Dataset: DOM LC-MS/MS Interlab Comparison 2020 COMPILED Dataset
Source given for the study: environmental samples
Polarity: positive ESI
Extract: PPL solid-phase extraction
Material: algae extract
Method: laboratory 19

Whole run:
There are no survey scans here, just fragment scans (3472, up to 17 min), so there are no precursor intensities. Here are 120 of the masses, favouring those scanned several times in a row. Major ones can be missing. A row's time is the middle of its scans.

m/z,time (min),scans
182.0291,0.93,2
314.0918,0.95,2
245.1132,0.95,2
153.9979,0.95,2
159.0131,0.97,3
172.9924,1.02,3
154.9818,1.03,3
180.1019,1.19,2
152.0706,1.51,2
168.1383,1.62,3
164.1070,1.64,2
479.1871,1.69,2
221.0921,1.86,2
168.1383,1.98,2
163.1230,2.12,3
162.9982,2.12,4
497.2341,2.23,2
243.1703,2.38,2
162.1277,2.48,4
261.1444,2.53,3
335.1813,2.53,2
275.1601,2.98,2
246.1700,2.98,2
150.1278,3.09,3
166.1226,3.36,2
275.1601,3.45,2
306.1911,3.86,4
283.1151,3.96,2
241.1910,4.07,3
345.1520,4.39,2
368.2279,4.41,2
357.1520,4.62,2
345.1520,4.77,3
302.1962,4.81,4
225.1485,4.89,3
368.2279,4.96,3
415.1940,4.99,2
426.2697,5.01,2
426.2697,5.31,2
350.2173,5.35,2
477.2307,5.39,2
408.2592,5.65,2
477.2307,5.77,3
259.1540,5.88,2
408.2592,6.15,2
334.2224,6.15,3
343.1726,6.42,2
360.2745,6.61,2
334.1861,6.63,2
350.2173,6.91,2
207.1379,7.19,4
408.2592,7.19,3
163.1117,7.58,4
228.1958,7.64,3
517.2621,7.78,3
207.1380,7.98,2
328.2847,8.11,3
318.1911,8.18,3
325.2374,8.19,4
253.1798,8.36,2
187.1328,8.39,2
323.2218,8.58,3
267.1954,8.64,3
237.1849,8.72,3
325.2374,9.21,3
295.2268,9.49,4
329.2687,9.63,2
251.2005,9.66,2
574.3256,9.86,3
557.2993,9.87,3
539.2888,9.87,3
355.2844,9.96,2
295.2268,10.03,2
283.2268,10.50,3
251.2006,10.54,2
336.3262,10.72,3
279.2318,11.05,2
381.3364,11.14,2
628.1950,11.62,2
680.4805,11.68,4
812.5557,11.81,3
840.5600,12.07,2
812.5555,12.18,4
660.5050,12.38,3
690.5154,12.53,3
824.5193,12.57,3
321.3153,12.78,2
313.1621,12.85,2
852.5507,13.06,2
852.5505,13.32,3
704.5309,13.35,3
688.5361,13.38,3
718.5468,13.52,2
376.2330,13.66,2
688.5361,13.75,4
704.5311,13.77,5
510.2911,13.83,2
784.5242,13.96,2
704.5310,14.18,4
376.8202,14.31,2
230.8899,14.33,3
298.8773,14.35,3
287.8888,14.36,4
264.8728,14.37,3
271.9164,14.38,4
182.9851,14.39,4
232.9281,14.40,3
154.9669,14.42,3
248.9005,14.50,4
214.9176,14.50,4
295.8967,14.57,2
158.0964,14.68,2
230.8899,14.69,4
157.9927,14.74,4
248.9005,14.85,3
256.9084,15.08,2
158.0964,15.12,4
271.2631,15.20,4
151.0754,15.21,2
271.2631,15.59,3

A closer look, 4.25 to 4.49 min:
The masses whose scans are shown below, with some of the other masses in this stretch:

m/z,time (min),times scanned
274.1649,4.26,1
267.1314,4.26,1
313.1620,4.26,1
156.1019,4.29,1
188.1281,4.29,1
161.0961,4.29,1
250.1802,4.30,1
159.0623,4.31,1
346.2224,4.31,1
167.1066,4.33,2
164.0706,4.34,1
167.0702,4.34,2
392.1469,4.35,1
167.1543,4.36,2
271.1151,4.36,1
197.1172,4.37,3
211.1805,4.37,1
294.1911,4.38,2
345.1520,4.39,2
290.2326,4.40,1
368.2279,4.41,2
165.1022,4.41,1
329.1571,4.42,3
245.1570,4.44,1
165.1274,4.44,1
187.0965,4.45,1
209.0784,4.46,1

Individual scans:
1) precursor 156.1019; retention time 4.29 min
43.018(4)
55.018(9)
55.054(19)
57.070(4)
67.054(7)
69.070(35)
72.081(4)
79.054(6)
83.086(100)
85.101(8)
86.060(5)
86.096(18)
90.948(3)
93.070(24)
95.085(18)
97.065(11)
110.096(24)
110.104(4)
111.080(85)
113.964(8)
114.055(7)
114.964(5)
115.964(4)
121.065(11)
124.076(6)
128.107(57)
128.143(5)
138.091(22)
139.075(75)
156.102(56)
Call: Composition C8H14NO2+; not identified further.
Peak assignments: m/z 55.018 C3H3O+ (loss of C5H11NO); m/z 55.054 C4H7+ (loss of C4H7NO2); m/z 67.054 C5H7+ (loss of C3H7NO2); m/z 69.070 C5H9+ (loss of C3H5NO2); m/z 79.054 C6H7+ (loss of C2H7NO2); m/z 83.086 C6H11+ (loss of C2H3NO2); m/z 85.101 C6H13+ (loss of C2HNO2); m/z 86.060 C4H8NO+ (loss of C4H6O); m/z 86.096 C5H12N+ (loss of C3H2O2); m/z 93.070 C7H9+ (loss of CH5NO2); m/z 95.085 C7H11+ (loss of CH3NO2); m/z 97.065 C6H9O+ (loss of C2H5NO); m/z 110.096 C7H12N+ (loss of CH2O2); m/z 111.080 C7H11O+ (loss of CH3NO); m/z 114.055 C5H8NO2+ (loss of C3H6); m/z 121.065 C8H9O+ (loss of H2O + NH3); m/z 124.076 C7H10NO+ (loss of CH4O); m/z 128.107 C7H14NO+ (loss of CO); m/z 138.091 C8H12NO+ (loss of H2O); m/z 139.075 C8H11O2+ (loss of NH3); m/z 156.102 C8H14NO2+ (precursor)

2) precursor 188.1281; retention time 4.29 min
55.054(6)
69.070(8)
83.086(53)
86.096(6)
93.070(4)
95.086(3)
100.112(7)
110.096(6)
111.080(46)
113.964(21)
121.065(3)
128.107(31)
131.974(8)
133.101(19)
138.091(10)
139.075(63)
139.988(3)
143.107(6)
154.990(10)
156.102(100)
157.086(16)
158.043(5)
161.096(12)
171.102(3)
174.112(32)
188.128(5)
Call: Ion C9H18NO3+, likely [M+H]+ of C9H17NO3; structure open. Likely class: Fatty Acyls.
Possible structures for C9H17NO3 [M+H]+ (probability): methyl 8-amino-8-oxooctanoate, COC(=O)CCCCCCC(N)=O (23%); 9-amino-9-oxononanoic acid, NC(=O)CCCCCCCC(=O)O (4%); not listed (73%)
Peak assignments: m/z 55.054 C4H7+ (loss of C5H11NO3); m/z 69.070 C5H9+ (loss of C4H9NO3); m/z 83.086 C6H11+ (loss of C3H7NO3); m/z 86.096 C5H12N+ (loss of C4H6O3); m/z 93.070 C7H9+; m/z 100.112 C6H14N+ (loss of C3H4O3); m/z 110.096 C7H12N+ (loss of C2H6O3); m/z 111.080 C7H11O+ (loss of C2H7NO2); m/z 128.107 C7H14NO+ (loss of C2H4O2); m/z 138.091 C8H12NO+; m/z 139.075 C8H11O2+; m/z 143.107 C8H15O2+ (loss of CH3NO); m/z 156.102 C8H14NO2+ (loss of CH4O); m/z 157.086 C8H13O3+ (loss of CH5N); m/z 174.112 C8H16NO3+ (loss of CH2); m/z 188.128 C9H18NO3+ (precursor)

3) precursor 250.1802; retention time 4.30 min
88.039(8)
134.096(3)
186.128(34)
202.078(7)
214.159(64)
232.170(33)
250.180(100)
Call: Ion C15H24NO2+, likely [M+H]+ of C15H23NO2; structure open.
Peak assignments: m/z 88.039 C3H6NO2+ (loss of C12H18); m/z 134.096 C9H12N+ (loss of C6H12O2); m/z 186.128 C13H16N+; m/z 214.159 C15H20N+ (loss of 2 H2O); m/z 232.170 C15H22NO+ (loss of H2O); m/z 250.180 C15H24NO2+ (precursor)

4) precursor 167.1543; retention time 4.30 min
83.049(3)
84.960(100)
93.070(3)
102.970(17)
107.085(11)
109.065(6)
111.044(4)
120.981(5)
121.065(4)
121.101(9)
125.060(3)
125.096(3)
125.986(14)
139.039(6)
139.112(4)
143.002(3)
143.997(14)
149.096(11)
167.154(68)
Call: Best ion formula, uncertain: C10H19N2+. Another ion of the same compound would help confirm this. Some main peaks are unassigned, so the spectrum may be mixed.

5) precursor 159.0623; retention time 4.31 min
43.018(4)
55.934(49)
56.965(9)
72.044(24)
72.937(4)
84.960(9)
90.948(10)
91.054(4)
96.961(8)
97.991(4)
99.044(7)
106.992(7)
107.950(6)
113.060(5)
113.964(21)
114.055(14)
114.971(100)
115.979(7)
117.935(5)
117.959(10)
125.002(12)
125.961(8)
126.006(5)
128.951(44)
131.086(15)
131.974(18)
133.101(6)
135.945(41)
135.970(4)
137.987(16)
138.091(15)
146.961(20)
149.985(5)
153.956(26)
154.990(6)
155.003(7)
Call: Low-mass fragments fit 114.055 C5H8NO2+.

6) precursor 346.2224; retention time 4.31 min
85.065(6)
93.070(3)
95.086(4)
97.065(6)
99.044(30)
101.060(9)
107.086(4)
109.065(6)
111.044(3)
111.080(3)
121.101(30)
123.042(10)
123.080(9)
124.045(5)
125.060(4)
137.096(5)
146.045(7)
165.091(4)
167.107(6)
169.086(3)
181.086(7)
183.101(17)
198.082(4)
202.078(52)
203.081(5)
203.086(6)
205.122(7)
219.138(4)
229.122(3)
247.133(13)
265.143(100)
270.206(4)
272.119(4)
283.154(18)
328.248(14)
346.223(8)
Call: Ion C17H32NO6+, likely [M+NH4]+ of C17H28O6; structure open.
Peak assignments: m/z 85.065 C5H9O+; m/z 97.065 C6H9O+; m/z 99.044 C5H7O2+; m/z 101.060 C5H9O2+; m/z 109.065 C7H9O+; m/z 165.091 C10H13O2+; m/z 167.107 C10H15O2+ (loss of C7H17NO4); m/z 181.086 C10H13O3+; m/z 183.101 C10H15O3+ (loss of C7H17NO3); m/z 247.133 C15H19O3+; m/z 265.143 C15H21O4+; m/z 283.154 C15H23O5+; m/z 346.223 C17H32NO6+ (precursor)

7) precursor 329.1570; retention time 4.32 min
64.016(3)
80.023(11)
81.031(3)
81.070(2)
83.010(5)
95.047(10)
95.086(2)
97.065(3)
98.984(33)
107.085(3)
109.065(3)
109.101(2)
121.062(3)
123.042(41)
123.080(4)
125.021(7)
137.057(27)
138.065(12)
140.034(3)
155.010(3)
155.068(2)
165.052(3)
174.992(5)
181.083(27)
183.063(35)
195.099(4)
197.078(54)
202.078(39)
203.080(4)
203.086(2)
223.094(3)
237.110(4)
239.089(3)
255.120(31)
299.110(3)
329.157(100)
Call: Ion C14H26NaO7+, likely [M+Na]+ of C14H26O7; structure open.
Peak assignments: m/z 81.031 C3H6NaO+; m/z 81.070 C6H9+; m/z 83.010 C2H4NaO2+; m/z 95.047 C4H8NaO+; m/z 95.086 C7H11+; m/z 97.065 C6H9O+; m/z 107.085 C8H11+; m/z 109.065 C7H9O+; m/z 109.101 C8H13+; m/z 121.062 C6H10NaO+; m/z 123.042 C5H8NaO2+; m/z 125.021 C4H6NaO3+; m/z 137.057 C6H10NaO2+ (loss of C8H16O5); m/z 155.068 C6H12NaO3+ (loss of C8H14O4); m/z 165.052 C7H10NaO3+ (loss of C7H16O4); m/z 181.083 C8H14NaO3+ (loss of C6H12O4); m/z 183.063 C7H12NaO4+ (loss of C7H14O3); m/z 195.099 C9H16NaO3+ (loss of C5H10O4); m/z 197.078 C8H14NaO4+ (loss of C6H12O3); m/z 223.094 C10H16NaO4+ (loss of C4H10O3); m/z 237.110 C11H18NaO4+ (loss of C3H8O3); m/z 239.089 C10H16NaO5+ (loss of C4H10O2); m/z 255.120 C11H20NaO5+ (loss of C3H6O2); m/z 299.110 C12H20NaO7+ (loss of C2H6); m/z 329.157 C14H26NaO7+ (precursor)

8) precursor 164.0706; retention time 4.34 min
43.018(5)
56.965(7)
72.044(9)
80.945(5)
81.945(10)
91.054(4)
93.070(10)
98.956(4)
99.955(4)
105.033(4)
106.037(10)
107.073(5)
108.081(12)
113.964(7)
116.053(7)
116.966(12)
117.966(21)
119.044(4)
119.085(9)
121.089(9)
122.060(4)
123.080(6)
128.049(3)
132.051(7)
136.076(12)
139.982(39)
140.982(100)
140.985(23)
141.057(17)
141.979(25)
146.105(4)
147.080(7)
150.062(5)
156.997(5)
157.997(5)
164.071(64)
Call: Composition C9H10NO2+; not identified further. A better scan would help confirm this.

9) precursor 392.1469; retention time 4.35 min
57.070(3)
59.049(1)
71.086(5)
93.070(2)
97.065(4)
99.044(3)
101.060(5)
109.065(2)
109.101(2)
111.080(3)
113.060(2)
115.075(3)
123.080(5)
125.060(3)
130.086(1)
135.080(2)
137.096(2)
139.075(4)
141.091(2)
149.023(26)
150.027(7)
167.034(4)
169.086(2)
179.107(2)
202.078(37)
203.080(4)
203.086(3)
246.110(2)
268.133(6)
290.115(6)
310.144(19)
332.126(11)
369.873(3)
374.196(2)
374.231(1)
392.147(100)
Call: [M+Na]+ of C21H23NO5, probably Diacetylmorphine (Heroin), CC(=O)Oc1ccc2c3c1OC1C(OC(C)=O)C=CC4C(C2)N(C)CCC341. A better scan would help confirm this.
Possible structures for C21H23NO5 [M+Na]+ (probability): Diacetylmorphine (Heroin), CC(=O)Oc1ccc2c3c1OC1C(OC(C)=O)C=CC4C(C2)N(C)CCC341 (71%); CC(=O)OC12CCC(=O)C3Oc4c(C)ccc5c4C31CCN(C(C)=O)C2C5 (5%); COc1ccc2c3c1OC1C(OC(C)=O)=CCC4C(C2)N(C(C)=O)CCC314 (3%); not listed (21%)
Peak assignments: m/z 57.070 C4H9+; m/z 71.086 C5H11+; m/z 93.070 C7H9+; m/z 97.065 C6H9O+; m/z 99.044 C5H7O2+; m/z 101.060 C5H9O2+; m/z 109.065 C7H9O+; m/z 109.101 C8H13+; m/z 111.080 C7H11O+; m/z 113.060 C6H9O2+; m/z 115.075 C6H11O2+; m/z 125.060 C7H9O2+; m/z 135.080 C9H11O+; m/z 139.075 C8H11O2+; m/z 141.091 C8H13O2+; m/z 149.023 C8H5O3+; m/z 167.034 C8H7O4+; m/z 169.086 C9H13O3+; m/z 179.107 C11H15O2+; m/z 203.086 C16H11+ (loss of C5H12NNaO5); m/z 246.110 C12H17NNaO3+ (loss of C9H6O2); m/z 268.133 C17H18NO2+ (loss of C4H5NaO3); m/z 290.115 C17H17NNaO2+ (loss of C4H6O3); m/z 310.144 C19H20NO3+ (loss of C2H3NaO2); m/z 332.126 C19H19NNaO3+ (loss of C2H4O2); m/z 392.147 C21H23NNaO5+ (precursor)

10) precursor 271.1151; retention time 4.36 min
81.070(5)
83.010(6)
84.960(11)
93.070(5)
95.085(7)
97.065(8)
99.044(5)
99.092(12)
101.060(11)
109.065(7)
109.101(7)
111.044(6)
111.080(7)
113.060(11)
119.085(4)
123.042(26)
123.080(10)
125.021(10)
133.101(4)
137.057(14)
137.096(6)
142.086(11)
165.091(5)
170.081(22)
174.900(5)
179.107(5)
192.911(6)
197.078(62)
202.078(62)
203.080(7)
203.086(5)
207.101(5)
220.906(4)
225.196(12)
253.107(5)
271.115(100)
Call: Ion C11H20NaO6+, likely [M+Na]+ of C11H20O6; structure open.
Peak assignments: m/z 81.070 C6H9+ (loss of C5H11NaO6); m/z 83.010 C2H4NaO2+ (loss of C9H16O4); m/z 93.070 C7H9+; m/z 95.085 C7H11+ (loss of C4H9NaO6); m/z 97.065 C6H9O+ (loss of C5H11NaO5); m/z 99.044 C5H7O2+ (loss of C6H13NaO4); m/z 101.060 C5H9O2+ (loss of C6H11NaO4); m/z 109.065 C7H9O+; m/z 109.101 C8H13+ (loss of C3H7NaO6); m/z 111.044 C6H7O2+; m/z 111.080 C7H11O+ (loss of C4H9NaO5); m/z 113.060 C6H9O2+ (loss of C5H11NaO4); m/z 119.085 C9H11+; m/z 123.042 C5H8NaO2+ (loss of C6H12O4); m/z 125.021 C4H6NaO3+ (loss of C7H14O3); m/z 133.101 C10H13+; m/z 137.057 C6H10NaO2+ (loss of C5H10O4); m/z 165.091 C10H13O2+; m/z 179.107 C11H15O2+; m/z 197.078 C8H14NaO4+ (loss of C3H6O2); m/z 271.115 C11H20NaO6+ (precursor)

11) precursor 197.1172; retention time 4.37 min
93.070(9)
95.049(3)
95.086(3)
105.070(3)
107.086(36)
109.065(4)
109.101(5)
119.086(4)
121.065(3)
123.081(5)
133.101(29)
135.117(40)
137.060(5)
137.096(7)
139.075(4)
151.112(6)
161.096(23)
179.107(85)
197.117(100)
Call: Level 2: Loliolide | C11H16O3 | [M+H]+ | CC1(C)CC(O)CC2(C)OC(=O)C=C12. Compound class: Organoheterocyclic compounds > Benzofurans.
Peak assignments: m/z 93.070 C7H9+ (loss of C4H8O3); m/z 95.049 C6H7O+ (loss of C5H10O2); m/z 95.086 C7H11+ (loss of C4H6O3); m/z 105.070 C8H9+ (loss of C3H8O3); m/z 107.086 C8H11+ (loss of C3H6O3); m/z 109.065 C7H9O+ (loss of C4H8O2); m/z 109.101 C8H13+ (loss of C3H4O3); m/z 119.086 C9H11+ (loss of C2H6O3); m/z 121.065 C8H9O+ (loss of C3H8O2); m/z 133.101 C10H13+ (loss of CH2O2 + H2O); m/z 135.117 C10H15+ (loss of CH2O3); m/z 137.060 C8H9O2+ (loss of C3H8O); m/z 151.112 C10H15O+ (loss of CH2O2); m/z 161.096 C11H13O+ (loss of 2 H2O); m/z 179.107 C11H15O2+ (loss of H2O); m/z 197.117 C11H17O3+ (precursor)

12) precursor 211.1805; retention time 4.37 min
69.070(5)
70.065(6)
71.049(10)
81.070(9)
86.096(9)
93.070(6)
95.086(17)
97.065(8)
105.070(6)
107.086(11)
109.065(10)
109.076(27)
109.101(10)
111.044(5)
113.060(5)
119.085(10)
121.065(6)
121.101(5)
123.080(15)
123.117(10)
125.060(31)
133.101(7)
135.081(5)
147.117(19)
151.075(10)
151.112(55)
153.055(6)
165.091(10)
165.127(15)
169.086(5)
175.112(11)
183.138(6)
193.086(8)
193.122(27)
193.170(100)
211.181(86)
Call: Ion C12H23N2O+, likely [M+H]+ of C12H22N2O; structure open.
Peak assignments: m/z 69.070 C5H9+ (loss of C7H14N2O); m/z 70.065 C4H8N+ (loss of C8H15NO); m/z 71.049 C4H7O+ (loss of C8H16N2); m/z 81.070 C6H9+ (loss of C6H14N2O); m/z 86.096 C5H12N+ (loss of C7H11NO); m/z 93.070 C7H9+ (loss of C5H14N2O); m/z 95.086 C7H11+ (loss of C5H12N2O); m/z 97.065 C6H9O+ (loss of C6H14N2); m/z 105.070 C8H9+; m/z 107.086 C8H11+ (loss of C4H12N2O); m/z 109.065 C7H9O+ (loss of C5H14N2); m/z 109.076 C6H9N2+ (loss of C6H14O); m/z 109.101 C8H13+ (loss of C4H10N2O); m/z 119.085 C9H11+; m/z 133.101 C10H13+; m/z 147.117 C11H15+; m/z 151.112 C10H15O+ (loss of C2H8N2); m/z 165.127 C11H17O+ (loss of CH6N2); m/z 193.170 C12H21N2+ (loss of H2O); m/z 211.181 C12H23N2O+ (precursor)

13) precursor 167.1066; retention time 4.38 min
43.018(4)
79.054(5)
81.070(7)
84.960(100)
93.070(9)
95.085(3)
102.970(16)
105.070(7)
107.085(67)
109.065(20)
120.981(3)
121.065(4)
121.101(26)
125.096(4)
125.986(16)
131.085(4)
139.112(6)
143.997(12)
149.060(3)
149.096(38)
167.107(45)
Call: Composition C10H15O2+; not identified further.
Peak assignments: m/z 43.018 C2H3O+ (loss of C8H12O); m/z 79.054 C6H7+ (loss of C4H8O2); m/z 81.070 C6H9+ (loss of C4H6O2); m/z 93.070 C7H9+ (loss of C3H6O2); m/z 105.070 C8H9+ (loss of C2H6O2); m/z 107.085 C8H11+ (loss of C2H4O2); m/z 109.065 C7H9O+ (loss of C3H6O); m/z 121.065 C8H9O+ (loss of C2H6O); m/z 131.085 C10H11+ (loss of 2 H2O); m/z 139.112 C9H15O+ (loss of CO); m/z 149.096 C10H13O+ (loss of H2O); m/z 167.107 C10H15O2+ (precursor)

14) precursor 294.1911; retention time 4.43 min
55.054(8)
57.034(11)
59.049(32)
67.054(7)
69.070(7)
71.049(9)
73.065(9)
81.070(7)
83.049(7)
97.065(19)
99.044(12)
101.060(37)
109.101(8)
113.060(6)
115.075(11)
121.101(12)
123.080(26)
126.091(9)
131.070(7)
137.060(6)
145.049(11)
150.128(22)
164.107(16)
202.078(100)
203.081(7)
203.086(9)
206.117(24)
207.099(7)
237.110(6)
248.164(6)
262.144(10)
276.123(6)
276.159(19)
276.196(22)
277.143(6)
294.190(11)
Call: Best ion formula, uncertain: C13H28NO6+. A better scan would help confirm this.
Peak assignments: m/z 55.054 C4H7+; m/z 57.034 C3H5O+; m/z 59.049 C3H7O+; m/z 67.054 C5H7+; m/z 69.070 C5H9+; m/z 71.049 C4H7O+; m/z 73.065 C4H9O+; m/z 81.070 C6H9+; m/z 83.049 C5H7O+; m/z 97.065 C6H9O+; m/z 99.044 C5H7O2+; m/z 101.060 C5H9O2+ (loss of C8H19NO4); m/z 109.101 C8H13+; m/z 113.060 C6H9O2+; m/z 115.075 C6H11O2+ (loss of C7H17NO4); m/z 131.070 C6H11O3+ (loss of C7H17NO3); m/z 137.060 C8H9O2+; m/z 145.049 C6H9O4+; m/z 150.128 C10H16N+; m/z 164.107 C10H14NO+; m/z 206.117 C12H16NO2+; m/z 294.190 C13H28NO6+ (precursor)

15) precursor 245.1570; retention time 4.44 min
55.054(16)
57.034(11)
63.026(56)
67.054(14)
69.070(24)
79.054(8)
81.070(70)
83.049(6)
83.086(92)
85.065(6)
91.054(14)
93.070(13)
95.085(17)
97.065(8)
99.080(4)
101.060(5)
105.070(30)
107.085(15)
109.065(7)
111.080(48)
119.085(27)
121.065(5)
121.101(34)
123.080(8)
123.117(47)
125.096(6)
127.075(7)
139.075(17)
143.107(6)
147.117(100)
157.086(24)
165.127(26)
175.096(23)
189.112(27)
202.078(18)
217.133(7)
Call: Formula candidates: C13H25O2S+ 0.57. If C13H25O2S+: assigned ions: 165.127 C11H17O+, 147.117 C11H15+, 143.107 C8H15O2+, 139.075 C8H11O2+, 127.075 C7H11O2+, 121.065 C8H9O+, 119.085 C9H11+, 111.080 C7H11O+, 109.065 C7H9O+, 107.085 C8H11+, 105.070 C8H9+, 101.060 C5H9O2+, 97.065 C6H9O+, 95.085 C7H11+, 93.070 C7H9+, 91.054 C7H7+, 85.065 C5H9O+, 83.086 C6H11+, 83.049 C5H7O+, 81.070 C6H9+, 79.054 C6H7+, 69.070 C5H9+, 67.054 C5H7+, 63.026 C2H7S+, 57.034 C3H5O+, 55.054 C4H7+.

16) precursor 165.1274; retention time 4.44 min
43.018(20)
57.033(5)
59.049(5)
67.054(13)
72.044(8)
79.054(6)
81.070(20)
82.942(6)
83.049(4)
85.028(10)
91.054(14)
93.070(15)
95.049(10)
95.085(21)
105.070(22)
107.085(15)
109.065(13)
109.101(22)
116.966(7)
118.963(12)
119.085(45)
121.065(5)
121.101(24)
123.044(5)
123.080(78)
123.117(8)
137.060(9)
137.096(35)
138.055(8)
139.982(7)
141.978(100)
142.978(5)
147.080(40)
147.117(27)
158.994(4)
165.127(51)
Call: Composition C11H17O+; not identified further.
Peak assignments: m/z 43.018 C2H3O+ (loss of C9H14); m/z 57.033 C3H5O+ (loss of C8H12); m/z 59.049 C3H7O+ (loss of C8H10); m/z 67.054 C5H7+ (loss of C6H10O); m/z 79.054 C6H7+ (loss of C5H10O); m/z 81.070 C6H9+ (loss of C5H8O); m/z 91.054 C7H7+ (loss of C4H10O); m/z 93.070 C7H9+ (loss of C4H8O); m/z 95.049 C6H7O+ (loss of C5H10); m/z 95.085 C7H11+ (loss of C4H6O); m/z 105.070 C8H9+ (loss of C3H8O); m/z 107.085 C8H11+ (loss of C3H6O); m/z 109.065 C7H9O+ (loss of C4H8); m/z 109.101 C8H13+ (loss of C3H4O); m/z 119.085 C9H11+ (loss of C2H6O); m/z 121.065 C8H9O+ (loss of C3H8); m/z 147.117 C11H15+ (loss of H2O); m/z 165.127 C11H17O+ (precursor)

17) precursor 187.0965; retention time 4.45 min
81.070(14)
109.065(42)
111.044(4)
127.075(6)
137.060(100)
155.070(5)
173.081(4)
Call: Ion C9H15O4+, likely [M+H]+ of C9H14O4; structure open.
Peak assignments: m/z 81.070 C6H9+ (loss of C3H6O4); m/z 109.065 C7H9O+ (loss of C2H6O3); m/z 127.075 C7H11O2+ (loss of C2H4O2); m/z 137.060 C8H9O2+; m/z 155.070 C8H11O3+ (loss of CH4O)

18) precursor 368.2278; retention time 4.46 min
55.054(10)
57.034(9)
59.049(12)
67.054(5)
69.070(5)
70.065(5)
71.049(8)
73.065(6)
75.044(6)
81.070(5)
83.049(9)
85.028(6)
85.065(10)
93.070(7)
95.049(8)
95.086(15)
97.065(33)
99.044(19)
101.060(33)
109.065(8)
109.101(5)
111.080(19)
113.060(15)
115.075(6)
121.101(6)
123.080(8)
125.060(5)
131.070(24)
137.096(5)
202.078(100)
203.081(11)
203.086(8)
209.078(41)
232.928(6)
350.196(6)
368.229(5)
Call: Ion C16H34NO8+, likely [M+NH4]+ of C16H30O8; structure open.
Peak assignments: m/z 55.054 C4H7+; m/z 57.034 C3H5O+; m/z 59.049 C3H7O+; m/z 67.054 C5H7+; m/z 69.070 C5H9+; m/z 71.049 C4H7O+; m/z 73.065 C4H9O+; m/z 75.044 C3H7O2+; m/z 81.070 C6H9+; m/z 83.049 C5H7O+; m/z 85.028 C4H5O2+; m/z 85.065 C5H9O+; m/z 93.070 C7H9+; m/z 95.049 C6H7O+; m/z 95.086 C7H11+; m/z 97.065 C6H9O+; m/z 99.044 C5H7O2+; m/z 101.060 C5H9O2+; m/z 109.065 C7H9O+; m/z 109.101 C8H13+; m/z 111.080 C7H11O+; m/z 113.060 C6H9O2+; m/z 115.075 C6H11O2+; m/z 125.060 C7H9O2+; m/z 131.070 C6H11O3+; m/z 368.229 C16H34NO8+ (precursor)

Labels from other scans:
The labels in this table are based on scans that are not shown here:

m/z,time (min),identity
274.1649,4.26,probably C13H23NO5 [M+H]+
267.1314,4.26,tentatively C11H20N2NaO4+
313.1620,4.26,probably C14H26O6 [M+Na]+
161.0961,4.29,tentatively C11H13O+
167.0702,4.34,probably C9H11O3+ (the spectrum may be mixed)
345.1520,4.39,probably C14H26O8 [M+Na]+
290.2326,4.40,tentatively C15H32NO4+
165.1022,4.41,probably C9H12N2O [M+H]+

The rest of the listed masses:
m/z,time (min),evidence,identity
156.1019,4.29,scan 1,C8H14NO2+
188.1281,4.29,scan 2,probably C9H17NO3 [M+H]+
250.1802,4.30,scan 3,probably C15H23NO2 [M+H]+
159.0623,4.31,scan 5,unknown
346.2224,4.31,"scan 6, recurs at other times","probably C17H28O6 [M+NH4]+ (perhaps background, or a peak's tail)"
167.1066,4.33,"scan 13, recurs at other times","C10H15O2+ (perhaps background, or a peak's tail)"
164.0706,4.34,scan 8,probably C9H10NO2+
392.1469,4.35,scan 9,"likely Diacetylmorphine (Heroin), C21H23NO5 [M+Na]+"
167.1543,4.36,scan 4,tentatively C10H19N2+ (the spectrum may be mixed)
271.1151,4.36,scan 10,probably C11H20O6 [M+Na]+
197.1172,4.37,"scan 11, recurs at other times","putatively Loliolide, C11H16O3 [M+H]+ (perhaps background, or a peak's tail)"
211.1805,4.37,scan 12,probably C12H22N2O [M+H]+
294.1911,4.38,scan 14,tentatively C13H28NO6+
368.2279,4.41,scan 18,probably C16H30O8 [M+NH4]+
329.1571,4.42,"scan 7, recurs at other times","probably C14H26O7 [M+Na]+ (perhaps background, or a peak's tail)"
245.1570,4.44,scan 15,unknown
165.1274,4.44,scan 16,C11H17O+
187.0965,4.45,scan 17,probably C9H14O4 [M+H]+
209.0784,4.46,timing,probably [M+Na]+ of the molecule that gives 187.0965 (C9H14O4)

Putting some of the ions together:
- At 4.45 min, 2 masses probably come from one molecule, C9H14O4: 187.0965 [M+H]+ and 209.0784 [M+Na]+.